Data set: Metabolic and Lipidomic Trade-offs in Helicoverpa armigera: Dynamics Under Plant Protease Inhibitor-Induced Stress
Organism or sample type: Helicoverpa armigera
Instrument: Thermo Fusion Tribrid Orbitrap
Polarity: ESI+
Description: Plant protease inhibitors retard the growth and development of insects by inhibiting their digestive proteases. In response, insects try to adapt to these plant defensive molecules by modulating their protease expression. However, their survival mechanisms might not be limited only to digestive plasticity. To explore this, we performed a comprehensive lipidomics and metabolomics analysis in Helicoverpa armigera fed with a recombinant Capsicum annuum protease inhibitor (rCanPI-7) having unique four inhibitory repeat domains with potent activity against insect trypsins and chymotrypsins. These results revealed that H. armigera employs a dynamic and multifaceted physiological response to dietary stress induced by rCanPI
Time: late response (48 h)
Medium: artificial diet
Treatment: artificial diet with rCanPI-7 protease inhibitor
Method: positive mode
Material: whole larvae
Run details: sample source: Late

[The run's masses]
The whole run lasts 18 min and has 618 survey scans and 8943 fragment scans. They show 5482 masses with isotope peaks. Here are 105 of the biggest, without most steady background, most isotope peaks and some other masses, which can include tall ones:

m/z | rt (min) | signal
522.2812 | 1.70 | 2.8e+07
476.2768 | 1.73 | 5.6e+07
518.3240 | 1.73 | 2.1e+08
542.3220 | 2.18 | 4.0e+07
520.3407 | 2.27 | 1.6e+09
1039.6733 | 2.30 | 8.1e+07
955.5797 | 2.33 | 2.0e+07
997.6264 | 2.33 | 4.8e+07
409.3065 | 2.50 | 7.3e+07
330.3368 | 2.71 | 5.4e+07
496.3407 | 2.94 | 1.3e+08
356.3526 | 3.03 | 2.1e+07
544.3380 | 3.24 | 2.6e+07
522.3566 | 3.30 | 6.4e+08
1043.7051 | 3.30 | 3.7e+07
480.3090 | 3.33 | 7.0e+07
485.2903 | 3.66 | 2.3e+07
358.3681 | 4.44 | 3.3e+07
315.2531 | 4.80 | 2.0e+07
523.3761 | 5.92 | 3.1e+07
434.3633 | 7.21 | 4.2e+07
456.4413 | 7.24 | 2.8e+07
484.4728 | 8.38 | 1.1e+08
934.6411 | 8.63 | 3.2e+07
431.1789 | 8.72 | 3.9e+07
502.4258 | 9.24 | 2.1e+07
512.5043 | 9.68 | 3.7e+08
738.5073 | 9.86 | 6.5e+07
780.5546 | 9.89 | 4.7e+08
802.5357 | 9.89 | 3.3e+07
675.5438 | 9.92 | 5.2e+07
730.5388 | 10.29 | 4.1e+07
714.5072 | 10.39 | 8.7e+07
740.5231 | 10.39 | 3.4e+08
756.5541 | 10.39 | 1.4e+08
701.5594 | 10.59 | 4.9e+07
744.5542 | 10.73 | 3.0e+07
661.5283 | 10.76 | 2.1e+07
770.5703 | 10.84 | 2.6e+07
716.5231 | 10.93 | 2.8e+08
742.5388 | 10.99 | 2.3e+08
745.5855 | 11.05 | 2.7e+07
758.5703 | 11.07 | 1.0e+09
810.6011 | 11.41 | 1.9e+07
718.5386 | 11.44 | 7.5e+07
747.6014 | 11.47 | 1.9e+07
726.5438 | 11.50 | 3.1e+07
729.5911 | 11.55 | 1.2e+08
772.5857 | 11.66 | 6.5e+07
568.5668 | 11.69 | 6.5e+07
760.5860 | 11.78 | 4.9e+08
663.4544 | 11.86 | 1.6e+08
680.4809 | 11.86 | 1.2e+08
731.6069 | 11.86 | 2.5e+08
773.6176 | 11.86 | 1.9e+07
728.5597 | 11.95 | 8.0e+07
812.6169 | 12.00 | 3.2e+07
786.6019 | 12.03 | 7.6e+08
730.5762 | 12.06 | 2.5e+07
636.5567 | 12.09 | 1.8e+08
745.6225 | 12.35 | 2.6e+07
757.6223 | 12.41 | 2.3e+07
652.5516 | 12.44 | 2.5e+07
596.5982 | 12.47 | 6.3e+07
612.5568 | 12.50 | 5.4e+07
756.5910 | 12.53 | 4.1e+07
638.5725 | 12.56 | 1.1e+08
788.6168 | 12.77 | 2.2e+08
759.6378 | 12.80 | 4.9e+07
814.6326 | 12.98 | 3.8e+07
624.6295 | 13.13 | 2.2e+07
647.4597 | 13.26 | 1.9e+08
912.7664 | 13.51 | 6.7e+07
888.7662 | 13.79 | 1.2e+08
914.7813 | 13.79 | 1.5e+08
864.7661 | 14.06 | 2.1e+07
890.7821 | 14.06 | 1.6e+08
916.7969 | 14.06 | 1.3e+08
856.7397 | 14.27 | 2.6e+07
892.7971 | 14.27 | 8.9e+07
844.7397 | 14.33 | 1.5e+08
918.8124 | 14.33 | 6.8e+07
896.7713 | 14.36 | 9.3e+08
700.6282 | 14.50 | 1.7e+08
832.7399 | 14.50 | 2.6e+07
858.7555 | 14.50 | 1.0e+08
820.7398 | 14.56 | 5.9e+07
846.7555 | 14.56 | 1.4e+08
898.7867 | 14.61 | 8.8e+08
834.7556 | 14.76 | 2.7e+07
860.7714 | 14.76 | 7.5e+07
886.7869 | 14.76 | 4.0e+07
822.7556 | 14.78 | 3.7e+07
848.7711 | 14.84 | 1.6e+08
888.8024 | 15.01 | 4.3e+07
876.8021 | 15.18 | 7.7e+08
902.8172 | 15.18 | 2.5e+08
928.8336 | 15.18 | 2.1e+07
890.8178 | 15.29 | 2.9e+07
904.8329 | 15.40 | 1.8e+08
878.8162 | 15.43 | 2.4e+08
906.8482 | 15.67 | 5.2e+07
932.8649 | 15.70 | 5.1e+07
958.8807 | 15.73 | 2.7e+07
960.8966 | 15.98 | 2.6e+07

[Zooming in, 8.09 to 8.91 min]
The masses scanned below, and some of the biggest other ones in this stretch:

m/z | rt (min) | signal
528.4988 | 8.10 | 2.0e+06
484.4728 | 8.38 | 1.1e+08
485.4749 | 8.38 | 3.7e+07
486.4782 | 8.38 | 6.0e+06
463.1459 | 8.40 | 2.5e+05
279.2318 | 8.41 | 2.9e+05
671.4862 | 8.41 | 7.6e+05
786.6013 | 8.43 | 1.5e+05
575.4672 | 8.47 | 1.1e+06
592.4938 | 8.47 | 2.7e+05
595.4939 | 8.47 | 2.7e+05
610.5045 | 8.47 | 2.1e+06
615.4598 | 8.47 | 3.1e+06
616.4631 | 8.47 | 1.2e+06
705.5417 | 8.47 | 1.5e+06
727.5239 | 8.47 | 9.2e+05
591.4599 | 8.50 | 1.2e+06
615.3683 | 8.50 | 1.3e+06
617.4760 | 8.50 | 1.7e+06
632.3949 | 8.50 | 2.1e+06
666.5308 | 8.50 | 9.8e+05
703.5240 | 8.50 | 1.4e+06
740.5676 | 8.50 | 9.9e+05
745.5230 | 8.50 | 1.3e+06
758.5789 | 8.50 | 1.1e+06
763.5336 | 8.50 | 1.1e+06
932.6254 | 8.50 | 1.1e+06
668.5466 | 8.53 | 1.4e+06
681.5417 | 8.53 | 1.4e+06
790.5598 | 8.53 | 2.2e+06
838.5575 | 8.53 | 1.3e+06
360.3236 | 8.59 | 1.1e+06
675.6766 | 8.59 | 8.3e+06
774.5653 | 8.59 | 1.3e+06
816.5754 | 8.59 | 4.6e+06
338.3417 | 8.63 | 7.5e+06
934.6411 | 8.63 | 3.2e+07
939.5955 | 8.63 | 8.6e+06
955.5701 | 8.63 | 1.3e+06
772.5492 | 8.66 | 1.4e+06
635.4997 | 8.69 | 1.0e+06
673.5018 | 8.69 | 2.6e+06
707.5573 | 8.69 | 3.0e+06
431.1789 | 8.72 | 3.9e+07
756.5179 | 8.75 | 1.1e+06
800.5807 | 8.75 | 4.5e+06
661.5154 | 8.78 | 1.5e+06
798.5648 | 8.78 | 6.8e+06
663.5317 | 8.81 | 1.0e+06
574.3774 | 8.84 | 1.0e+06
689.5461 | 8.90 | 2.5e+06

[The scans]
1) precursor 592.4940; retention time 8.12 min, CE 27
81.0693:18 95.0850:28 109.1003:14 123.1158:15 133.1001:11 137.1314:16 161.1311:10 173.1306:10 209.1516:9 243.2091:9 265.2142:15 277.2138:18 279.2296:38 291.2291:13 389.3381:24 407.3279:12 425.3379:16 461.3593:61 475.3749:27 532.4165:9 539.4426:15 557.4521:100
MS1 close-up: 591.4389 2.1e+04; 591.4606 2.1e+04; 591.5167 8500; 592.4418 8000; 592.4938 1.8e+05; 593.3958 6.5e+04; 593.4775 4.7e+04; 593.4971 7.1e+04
Ion C36H66NO5+, likely [M+NH4]+ of C36H62O5; structure open. Confidence 0.72.
Ranked candidates for C36H62O5 [M+NH4]+:
  O=C(O)CCCCCCCC=CCC=CCCCCCOCCCCCC=CCC=CCCCCCCCC(=O)O (in silico) (0.05)
  CCC=CCC=CCC(O)CCCCCCCCC(=O)OC(CC=CCC=CCC)CCCCCCCCC(=O)O (0.05)
  something else (0.90)
Peak assignments:
  557.4521 C36H61O4+ loss of H2O + NH3
  539.4426 C36H59O3+ loss of 2 H2O + NH3
  475.3749 C30H51O4+ loss of C6H15NO
  461.3593 C29H49O4+ loss of C7H17NO
  389.3381 C26H45O2+
  291.2291 C19H31O2+
  279.2296 C18H31O2+
  277.2138 C18H29O2+
  265.2142 C17H29O2+
  243.2091 C18H27+
  209.1516 C13H21O2+
  173.1306 C13H17+
  161.1311 C12H17+
  137.1314 C10H17+
  133.1001 C10H13+
  123.1158 C9H15+
  109.1003 C8H13+
  95.0850 C7H11+
  81.0693 C6H9+

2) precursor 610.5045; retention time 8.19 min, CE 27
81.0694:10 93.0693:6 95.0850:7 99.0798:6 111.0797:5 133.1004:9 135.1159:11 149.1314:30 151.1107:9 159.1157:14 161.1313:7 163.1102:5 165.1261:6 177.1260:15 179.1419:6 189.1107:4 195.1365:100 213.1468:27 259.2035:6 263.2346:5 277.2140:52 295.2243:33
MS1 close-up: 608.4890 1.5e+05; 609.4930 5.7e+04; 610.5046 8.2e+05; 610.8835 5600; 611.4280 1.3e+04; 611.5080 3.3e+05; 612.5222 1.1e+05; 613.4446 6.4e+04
Ion C36H68NO6+, likely [M+NH4]+ of C36H64O6; structure open. Confidence 0.76.
Peak assignments:
  295.2243 C18H31O3+
  277.2140 C18H29O2+
  263.2346 C18H31O+
  259.2035 C18H27O+
  213.1468 C12H21O3+
  195.1365 C12H19O2+
  189.1107 C9H17O4+
  179.1419 C12H19O+
  177.1260 C12H17O+
  165.1261 C11H17O+
  163.1102 C11H15O+
  161.1313 C12H17+
  159.1157 C12H15+
  151.1107 C10H15O+
  149.1314 C11H17+
  135.1159 C10H15+
  133.1004 C10H13+
  111.0797 C7H11O+
  99.0798 C6H11O+
  95.0850 C7H11+
  93.0693 C7H9+
  81.0694 C6H9+

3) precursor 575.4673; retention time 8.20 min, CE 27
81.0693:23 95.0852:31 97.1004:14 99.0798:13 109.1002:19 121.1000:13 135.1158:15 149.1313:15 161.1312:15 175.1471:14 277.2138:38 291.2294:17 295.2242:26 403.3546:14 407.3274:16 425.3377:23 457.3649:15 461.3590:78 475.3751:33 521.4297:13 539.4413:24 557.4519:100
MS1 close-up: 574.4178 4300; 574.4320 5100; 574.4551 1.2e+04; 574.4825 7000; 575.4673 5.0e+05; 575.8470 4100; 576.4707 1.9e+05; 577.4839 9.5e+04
Elutes with scan 1, and the two masses fit one molecule, C36H62O5, as [M+NH4]+ there and [M+H]+ here. The ion is then C36H63O5+.
Peak assignments:
  557.4519 C36H61O4+ loss of H2O
  539.4413 C36H59O3+ loss of 2 H2O
  475.3751 C30H51O4+ loss of C6H12O
  461.3590 C29H49O4+ loss of C7H14O
  457.3649 C30H49O3+ loss of C6H14O2
  403.3546 C27H47O2+ loss of C9H16O3
  295.2242 C18H31O3+
  291.2294 C19H31O2+
  277.2138 C18H29O2+
  175.1471 C13H19+
  161.1312 C12H17+
  149.1313 C11H17+
  135.1158 C10H15+
  121.1000 C9H13+
  109.1002 C8H13+
  99.0798 C6H11O+
  97.1004 C7H13+
  95.0852 C7H11+
  81.0693 C6H9+

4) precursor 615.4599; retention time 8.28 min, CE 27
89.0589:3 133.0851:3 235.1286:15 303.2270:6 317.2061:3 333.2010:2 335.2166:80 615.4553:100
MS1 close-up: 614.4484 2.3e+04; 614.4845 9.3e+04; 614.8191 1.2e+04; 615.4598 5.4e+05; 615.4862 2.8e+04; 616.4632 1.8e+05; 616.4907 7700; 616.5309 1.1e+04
Appears at about the same time as scan 2, and together they fit one molecule, C36H64O6, as [M+NH4]+ there and [M+Na]+ here. That would make the ion C36H64NaO6+.
Peak assignments:
  615.4553 C36H64NaO6+ (precursor)
  335.2166 C18H32NaO4+
  303.2270 C18H32NaO2+
  235.1286 C12H20NaO3+

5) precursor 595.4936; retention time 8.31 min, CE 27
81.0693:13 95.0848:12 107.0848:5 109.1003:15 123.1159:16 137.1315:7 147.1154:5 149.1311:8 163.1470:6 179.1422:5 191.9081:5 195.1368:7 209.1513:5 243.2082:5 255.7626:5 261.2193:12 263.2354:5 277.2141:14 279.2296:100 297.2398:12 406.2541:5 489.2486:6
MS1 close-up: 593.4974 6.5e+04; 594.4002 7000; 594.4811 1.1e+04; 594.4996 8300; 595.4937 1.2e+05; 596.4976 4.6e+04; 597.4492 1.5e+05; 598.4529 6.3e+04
Ion formula probably C36H67O6+. Confidence 0.76.
Peak assignments:
  297.2398 C18H33O3+
  279.2296 C18H31O2+
  277.2141 C18H29O2+
  263.2354 C18H31O+
  261.2193 C18H29O+
  243.2082 C18H27+
  195.1368 C12H19O2+
  179.1422 C12H19O+
  163.1470 C12H19+
  149.1311 C11H17+
  147.1154 C11H15+
  137.1315 C10H17+
  123.1159 C9H15+
  109.1003 C8H13+
  107.0848 C8H11+
  95.0848 C7H11+
  81.0693 C6H9+

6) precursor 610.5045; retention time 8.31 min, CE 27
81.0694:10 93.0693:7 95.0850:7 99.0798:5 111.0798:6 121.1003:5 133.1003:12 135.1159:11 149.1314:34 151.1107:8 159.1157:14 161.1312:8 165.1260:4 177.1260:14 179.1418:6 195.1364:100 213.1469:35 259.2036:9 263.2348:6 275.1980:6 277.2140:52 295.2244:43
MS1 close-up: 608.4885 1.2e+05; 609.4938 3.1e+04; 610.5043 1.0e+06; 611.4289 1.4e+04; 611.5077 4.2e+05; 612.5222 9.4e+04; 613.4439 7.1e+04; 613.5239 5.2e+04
Ion C36H68NO6+, likely [M+NH4]+ of C36H64O6; structure open. Confidence 0.76.
Peak assignments:
  295.2244 C18H31O3+
  277.2140 C18H29O2+
  275.1980 C18H27O2+
  263.2348 C18H31O+
  259.2036 C18H27O+
  213.1469 C12H21O3+
  195.1364 C12H19O2+
  179.1418 C12H19O+
  177.1260 C12H17O+
  165.1260 C11H17O+
  161.1312 C12H17+
  159.1157 C12H15+
  151.1107 C10H15O+
  149.1314 C11H17+
  135.1159 C10H15+
  133.1003 C10H13+
  121.1003 C9H13+
  111.0798 C7H11O+
  99.0798 C6H11O+
  95.0850 C7H11+
  93.0693 C7H9+
  81.0694 C6H9+

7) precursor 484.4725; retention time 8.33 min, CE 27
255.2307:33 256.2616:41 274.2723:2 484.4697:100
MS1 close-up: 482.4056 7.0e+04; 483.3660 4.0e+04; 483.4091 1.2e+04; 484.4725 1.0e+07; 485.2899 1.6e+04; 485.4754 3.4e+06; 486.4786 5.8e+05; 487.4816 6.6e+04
Ion formula C30H62NO3+; adduct and structure open. Confidence 0.92.
Peak assignments:
  484.4697 C30H62NO3+ (precursor)
  274.2723 C16H36NO2+
  256.2616 C16H34NO+
  255.2307 C16H31O2+

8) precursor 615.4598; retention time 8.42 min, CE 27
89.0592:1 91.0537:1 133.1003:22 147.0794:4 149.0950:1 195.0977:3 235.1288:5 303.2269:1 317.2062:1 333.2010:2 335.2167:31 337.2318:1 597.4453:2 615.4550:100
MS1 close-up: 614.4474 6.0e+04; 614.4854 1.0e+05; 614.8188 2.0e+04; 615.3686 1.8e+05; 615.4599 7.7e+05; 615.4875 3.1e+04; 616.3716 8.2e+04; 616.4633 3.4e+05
This mass peaks at the same time as that of scan 2, and the two masses fit one molecule, C36H64O6, as [M+NH4]+ there and [M+Na]+ here. The ion is then C36H64NaO6+.
Ranked candidates for C36H64O6 [M+Na]+:
  CCCCCCCCC=CCCCCCCC(OC(=O)CCCCCCCC=CCCCCCCCC(=O)O)C(=O)O (0.07)
  12-(12-hydroxy-2-oxooctadec-9-enoyl)oxyoctadec-9-enoic acid, CCCCCCC(O)CC=CCCCCCCC(=O)C(=O)OC(CC=CCCCCCCCC(=O)O)CCCCCC (0.04)
  something else (0.89)
Peak assignments:
  615.4550 C36H64NaO6+ (precursor)
  597.4453 C36H62NaO5+ loss of H2O
  335.2167 C18H32NaO4+
  333.2010 C18H30NaO4+
  317.2062 C18H30NaO3+
  235.1288 C12H20NaO3+
  195.0977 C9H16NaO3+
  147.0794 C10H11O+
  133.1003 C10H13+
  91.0537 C7H7+

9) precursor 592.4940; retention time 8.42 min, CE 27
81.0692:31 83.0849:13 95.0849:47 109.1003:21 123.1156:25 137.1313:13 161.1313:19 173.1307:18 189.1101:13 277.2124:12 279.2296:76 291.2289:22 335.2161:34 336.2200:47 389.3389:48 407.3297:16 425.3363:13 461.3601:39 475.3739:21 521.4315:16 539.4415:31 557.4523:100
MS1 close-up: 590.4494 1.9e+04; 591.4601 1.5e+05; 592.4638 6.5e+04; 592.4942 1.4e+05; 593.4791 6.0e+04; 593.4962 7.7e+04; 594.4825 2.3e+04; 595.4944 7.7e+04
Ion C36H66NO5+, likely [M+NH4]+ of C36H62O5; structure open. Confidence 0.71.
Ranked candidates for C36H62O5 [M+NH4]+:
  O=C(O)CCCCCCCC=CCC=CCCCCCOCCCCCC=CCC=CCCCCCCCC(=O)O (in silico) (0.05)
  CCC=CCC=CCC(O)CCCCCCCCC(=O)OC(CC=CCC=CCC)CCCCCCCCC(=O)O (0.05)
  something else (0.90)
Peak assignments:
  557.4523 C36H61O4+ loss of H2O + NH3
  539.4415 C36H59O3+ loss of 2 H2O + NH3
  521.4315 C36H57O2+
  475.3739 C30H51O4+ loss of C6H15NO
  461.3601 C29H49O4+ loss of C7H17NO
  389.3389 C26H45O2+
  291.2289 C19H31O2+
  279.2296 C18H31O2+
  189.1101 C9H17O4+
  173.1307 C13H17+
  161.1313 C12H17+
  137.1313 C10H17+
  123.1156 C9H15+
  109.1003 C8H13+
  95.0849 C7H11+
  83.0849 C6H11+
  81.0692 C6H9+

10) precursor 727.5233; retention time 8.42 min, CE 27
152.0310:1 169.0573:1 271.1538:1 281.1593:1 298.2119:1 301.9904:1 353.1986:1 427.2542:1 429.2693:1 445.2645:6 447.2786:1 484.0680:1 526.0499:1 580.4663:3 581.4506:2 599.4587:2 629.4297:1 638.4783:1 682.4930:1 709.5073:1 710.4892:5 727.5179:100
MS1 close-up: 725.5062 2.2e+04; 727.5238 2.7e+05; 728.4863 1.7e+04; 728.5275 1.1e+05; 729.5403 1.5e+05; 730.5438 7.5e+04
Ion formula probably C41H72N2NaO7+. Confidence 0.54.
Peak assignments:
  727.5179 C41H72N2NaO7+ (precursor)
  709.5073 C41H70N2NaO6+ loss of H2O
  580.4663 C36H63NNaO3+ loss of C5H9NO4
  447.2786 C23H40N2NaO5+
  445.2645 C23H38N2NaO5+
  429.2693 C23H38N2NaO4+
  427.2542 C23H36N2NaO4+
  353.1986 C25H25N2+
  298.2119 C18H29NNaO+
  271.1538 C15H22NNaO2+•
  169.0573 C5H10N2NaO3+
  152.0310 C5H7NNaO3+

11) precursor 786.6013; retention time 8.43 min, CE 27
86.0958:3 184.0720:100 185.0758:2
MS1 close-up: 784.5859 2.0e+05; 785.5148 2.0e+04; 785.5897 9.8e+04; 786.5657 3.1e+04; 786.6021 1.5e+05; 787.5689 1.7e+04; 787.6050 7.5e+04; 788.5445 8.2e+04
[M+H]+ of PC 36:2, C44H84NO8P (rule-based lipid annotation).
Peak assignments:
  184.0720 C5H15NO4P+

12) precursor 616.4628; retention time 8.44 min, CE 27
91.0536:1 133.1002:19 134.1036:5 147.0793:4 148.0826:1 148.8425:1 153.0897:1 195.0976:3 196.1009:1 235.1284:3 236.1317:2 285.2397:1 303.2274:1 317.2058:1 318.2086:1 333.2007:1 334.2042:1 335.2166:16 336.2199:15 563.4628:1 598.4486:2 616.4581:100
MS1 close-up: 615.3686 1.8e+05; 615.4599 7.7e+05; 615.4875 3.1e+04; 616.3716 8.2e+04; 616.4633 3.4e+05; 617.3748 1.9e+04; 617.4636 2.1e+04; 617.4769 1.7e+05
Ion C36H64NaO6+, likely [M+Na]+ of C36H64O6; structure open. Confidence 0.89. Likely class: Fatty Acyls. The selected precursor is its M+1 isotope peak.

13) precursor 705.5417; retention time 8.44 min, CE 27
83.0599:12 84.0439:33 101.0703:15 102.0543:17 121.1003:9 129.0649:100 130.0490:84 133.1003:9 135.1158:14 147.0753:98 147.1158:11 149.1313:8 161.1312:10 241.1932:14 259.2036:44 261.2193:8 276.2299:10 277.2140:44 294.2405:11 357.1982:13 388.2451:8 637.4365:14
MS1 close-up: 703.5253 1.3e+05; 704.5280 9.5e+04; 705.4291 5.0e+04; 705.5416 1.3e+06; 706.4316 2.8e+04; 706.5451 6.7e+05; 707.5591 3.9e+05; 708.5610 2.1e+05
By mass alone: 161.1312 C12H17+, 149.1313 C11H17+, 147.1158 C11H15+, 147.0753 C5H11N2O3+, 135.1158 C10H15+, 133.1003 C10H13+, 130.0490 C5H8NO3+, 129.0649 C5H9N2O2+, 121.1003 C9H13+, 102.0543 C4H8NO2+, 101.0703 C4H9N2O+, 84.0439 C4H6NO+, 83.0599 C4H7N2+. Commonly read as 84.0439 (glutamate or glutamine fragment), though other structures fit. No formula scored well. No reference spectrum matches.

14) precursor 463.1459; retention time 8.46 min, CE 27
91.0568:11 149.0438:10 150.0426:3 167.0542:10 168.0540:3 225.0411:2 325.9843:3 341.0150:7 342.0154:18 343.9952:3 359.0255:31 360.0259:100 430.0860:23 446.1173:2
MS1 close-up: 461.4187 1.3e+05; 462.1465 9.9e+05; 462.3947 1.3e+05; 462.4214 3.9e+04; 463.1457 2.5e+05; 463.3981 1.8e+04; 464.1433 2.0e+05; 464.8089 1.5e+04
Likely siloxane background ion. A better scan would help confirm this. Confidence 0.93.

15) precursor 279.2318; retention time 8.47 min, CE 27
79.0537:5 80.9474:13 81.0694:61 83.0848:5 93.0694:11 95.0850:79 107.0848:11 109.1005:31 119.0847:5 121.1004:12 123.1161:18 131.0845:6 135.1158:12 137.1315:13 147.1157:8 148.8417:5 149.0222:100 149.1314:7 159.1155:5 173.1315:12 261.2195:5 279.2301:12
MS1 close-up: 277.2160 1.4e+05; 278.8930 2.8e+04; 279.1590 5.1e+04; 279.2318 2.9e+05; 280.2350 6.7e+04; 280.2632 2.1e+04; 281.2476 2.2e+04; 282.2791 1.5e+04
Ion formula C18H31O2+; adduct and structure open. Confidence 1.00. Likely class: Fatty Acyls.
Peak assignments:
  279.2301 C18H31O2+ (precursor)
  261.2195 C18H29O+ loss of H2O
  149.1314 C11H17+ loss of C7H14O2
  147.1157 C11H15+ loss of C7H16O2
  137.1315 C10H17+ loss of C8H14O2
  135.1158 C10H15+ loss of C8H16O2
  131.0845 C10H11+
  123.1161 C9H15+ loss of C9H16O2
  121.1004 C9H13+ loss of C9H18O2
  119.0847 C9H11+ loss of C9H20O2
  109.1005 C8H13+ loss of C10H18O2
  107.0848 C8H11+ loss of C10H20O2
  95.0850 C7H11+ loss of C11H20O2
  93.0694 C7H9+ loss of C11H22O2
  83.0848 C6H11+ loss of C12H20O2
  81.0694 C6H9+ loss of C12H22O2
  79.0537 C6H7+

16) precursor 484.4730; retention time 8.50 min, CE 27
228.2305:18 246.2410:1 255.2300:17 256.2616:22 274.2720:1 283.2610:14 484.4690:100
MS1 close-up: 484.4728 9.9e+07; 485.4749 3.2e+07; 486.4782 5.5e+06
Ion formula probably C30H62NO3+. Confidence 0.75.
Peak assignments:
  484.4690 C30H62NO3+ (precursor)
  283.2610 C18H35O2+
  256.2616 C16H34NO+
  255.2300 C16H31O2+
  228.2305 C14H30NO+

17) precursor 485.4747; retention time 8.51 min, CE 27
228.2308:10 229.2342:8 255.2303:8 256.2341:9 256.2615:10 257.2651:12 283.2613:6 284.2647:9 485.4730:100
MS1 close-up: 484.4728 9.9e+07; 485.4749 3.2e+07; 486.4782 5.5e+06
Ion formula probably C30H62NO3+. The selected precursor is its M+1 isotope peak.

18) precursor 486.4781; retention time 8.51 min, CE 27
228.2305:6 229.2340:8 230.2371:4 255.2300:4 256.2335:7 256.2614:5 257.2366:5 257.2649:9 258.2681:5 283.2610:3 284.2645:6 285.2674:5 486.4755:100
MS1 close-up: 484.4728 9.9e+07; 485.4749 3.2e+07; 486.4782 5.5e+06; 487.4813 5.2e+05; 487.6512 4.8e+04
Ion formula probably C30H62NO3+. The selected precursor is its M+2 isotope peak.

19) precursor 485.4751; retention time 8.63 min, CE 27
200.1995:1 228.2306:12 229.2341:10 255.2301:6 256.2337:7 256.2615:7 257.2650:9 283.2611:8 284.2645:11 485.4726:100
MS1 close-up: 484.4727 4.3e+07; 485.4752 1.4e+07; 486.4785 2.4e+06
Ion formula probably C30H62NO3+. The selected precursor is its M+1 isotope peak.

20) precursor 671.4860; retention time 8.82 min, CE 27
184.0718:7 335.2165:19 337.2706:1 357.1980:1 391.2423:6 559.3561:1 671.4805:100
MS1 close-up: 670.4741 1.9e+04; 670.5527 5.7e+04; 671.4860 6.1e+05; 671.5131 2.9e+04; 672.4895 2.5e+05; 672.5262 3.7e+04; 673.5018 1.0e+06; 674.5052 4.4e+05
Tentative formulas, best first: C39H68NaO7+ 0.36. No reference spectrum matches.

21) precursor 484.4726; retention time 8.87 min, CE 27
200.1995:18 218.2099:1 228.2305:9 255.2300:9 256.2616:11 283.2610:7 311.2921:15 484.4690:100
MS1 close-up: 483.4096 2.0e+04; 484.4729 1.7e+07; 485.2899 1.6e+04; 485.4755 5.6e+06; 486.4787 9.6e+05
C30H62NO3+ fits the precursor's mass; [M+H]+ of C30H61NO3. Structure not assigned.
Peak assignments:
  484.4690 C30H62NO3+ (precursor)
  311.2921 C20H39O2+ loss of C10H23NO
  283.2610 C18H35O2+
  256.2616 C16H34NO+
  255.2300 C16H31O2+
  228.2305 C14H30NO+
  200.1995 C12H26NO+

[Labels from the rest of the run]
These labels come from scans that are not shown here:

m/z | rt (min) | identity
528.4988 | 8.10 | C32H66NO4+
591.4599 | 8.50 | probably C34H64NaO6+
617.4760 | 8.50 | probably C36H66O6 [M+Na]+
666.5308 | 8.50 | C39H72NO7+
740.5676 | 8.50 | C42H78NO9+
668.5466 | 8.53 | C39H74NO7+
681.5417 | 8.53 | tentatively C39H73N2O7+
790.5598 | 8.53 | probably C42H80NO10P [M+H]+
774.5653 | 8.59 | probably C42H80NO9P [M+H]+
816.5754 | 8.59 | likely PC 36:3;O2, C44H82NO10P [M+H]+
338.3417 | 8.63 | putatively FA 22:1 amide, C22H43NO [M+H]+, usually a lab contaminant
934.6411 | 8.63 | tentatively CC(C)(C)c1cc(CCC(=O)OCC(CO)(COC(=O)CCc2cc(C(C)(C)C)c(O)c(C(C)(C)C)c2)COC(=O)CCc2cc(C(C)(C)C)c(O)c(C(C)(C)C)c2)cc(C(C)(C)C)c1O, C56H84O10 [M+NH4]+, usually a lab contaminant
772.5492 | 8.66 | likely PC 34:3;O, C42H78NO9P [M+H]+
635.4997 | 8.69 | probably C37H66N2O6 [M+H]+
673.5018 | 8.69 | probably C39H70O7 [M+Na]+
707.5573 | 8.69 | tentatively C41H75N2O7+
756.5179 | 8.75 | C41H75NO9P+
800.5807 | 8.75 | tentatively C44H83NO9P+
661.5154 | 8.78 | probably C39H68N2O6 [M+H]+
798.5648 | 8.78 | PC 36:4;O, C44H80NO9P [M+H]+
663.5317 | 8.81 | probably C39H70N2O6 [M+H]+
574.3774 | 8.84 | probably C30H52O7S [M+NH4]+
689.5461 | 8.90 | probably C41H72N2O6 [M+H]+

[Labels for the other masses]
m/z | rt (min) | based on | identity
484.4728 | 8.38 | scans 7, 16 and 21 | probably C30H61NO3 [M+H]+
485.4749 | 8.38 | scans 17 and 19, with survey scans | probably an isotope peak of 484.4728
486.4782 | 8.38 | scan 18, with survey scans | probably an isotope peak of 484.4728
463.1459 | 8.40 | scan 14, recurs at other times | probably a siloxane background ion (perhaps background, or a peak's tail)
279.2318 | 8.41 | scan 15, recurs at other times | C18H31O2+ (perhaps background, or a peak's tail)
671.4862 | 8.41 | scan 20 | unlabelled
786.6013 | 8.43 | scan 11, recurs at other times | PC 36:2, C44H84NO8P [M+H]+ (perhaps background, or a peak's tail)
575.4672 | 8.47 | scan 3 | tentatively C36H63O5+
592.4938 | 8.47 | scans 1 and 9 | probably C36H62O5 [M+NH4]+
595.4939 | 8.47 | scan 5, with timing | probably [M+H]+ of the molecule that gives 617.4760 (C36H66O6)
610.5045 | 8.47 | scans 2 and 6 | probably C36H64O6 [M+NH4]+
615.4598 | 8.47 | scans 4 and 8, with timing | probably [M+Na]+ of the molecule that gives 610.5045 (C36H64O6)
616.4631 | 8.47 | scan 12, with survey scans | probably an isotope peak of 615.4598
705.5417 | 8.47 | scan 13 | unlabelled
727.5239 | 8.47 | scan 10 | tentatively C41H72N2NaO7+
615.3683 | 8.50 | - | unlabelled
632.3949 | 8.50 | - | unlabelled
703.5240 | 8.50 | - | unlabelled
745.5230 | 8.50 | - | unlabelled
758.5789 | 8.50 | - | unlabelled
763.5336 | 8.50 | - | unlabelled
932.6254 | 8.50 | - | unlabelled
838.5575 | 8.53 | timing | probably [M+Na]+ of the molecule that gives 816.5754 (likely PC 36:3;O2)
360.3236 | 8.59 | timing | probably [M+Na]+ of the molecule that gives 338.3417 (putatively FA 22:1 amide), usually a lab contaminant
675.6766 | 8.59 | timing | probably [2M+H]+ of the molecule that gives 338.3417 (putatively FA 22:1 amide), usually a lab contaminant
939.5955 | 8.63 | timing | probably [M+Na]+ of the molecule that gives 934.6411 (C56H84O10), usually a lab contaminant
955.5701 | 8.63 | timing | probably [M+K]+ of the molecule that gives 934.6411 (C56H84O10), usually a lab contaminant
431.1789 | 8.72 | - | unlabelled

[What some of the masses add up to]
- At 8.47 min, 2 masses probably come from one molecule, C36H64O6: 610.5045 [M+NH4]+ and 615.4598 [M+Na]+.
- At 8.50 min, 2 masses probably come from one molecule, C36H66O6: 617.4760 [M+Na]+ and 595.4939 [M+H]+.
- At 8.59 min, 2 masses probably come from one molecule, likely PC 36:3;O2 (C44H82NO10P): 816.5754 [M+H]+ and 838.5575 [M+Na]+.
- At 8.63 min, 3 masses probably come from one molecule, putatively FA 22:1 amide (C22H43NO), usually a lab contaminant: 338.3417 [M+H]+, 360.3236 [M+Na]+ and 675.6766 [2M+H]+.
- At 8.63 min, 3 masses probably come from one molecule, tentatively CC(C)(C)c1cc(CCC(=O)OCC(CO)(COC(=O)CCc2cc(C(C)(C)C)c(O)c(C(C)(C)C)c2)COC(=O)CCc2cc(C(C)(C)C)c(O)c(C(C)(C)C)c2)cc(C(C)(C)C)c1O (C56H84O10), usually a lab contaminant: 934.6411 [M+NH4]+, 939.5955 [M+Na]+ and 955.5701 [M+K]+.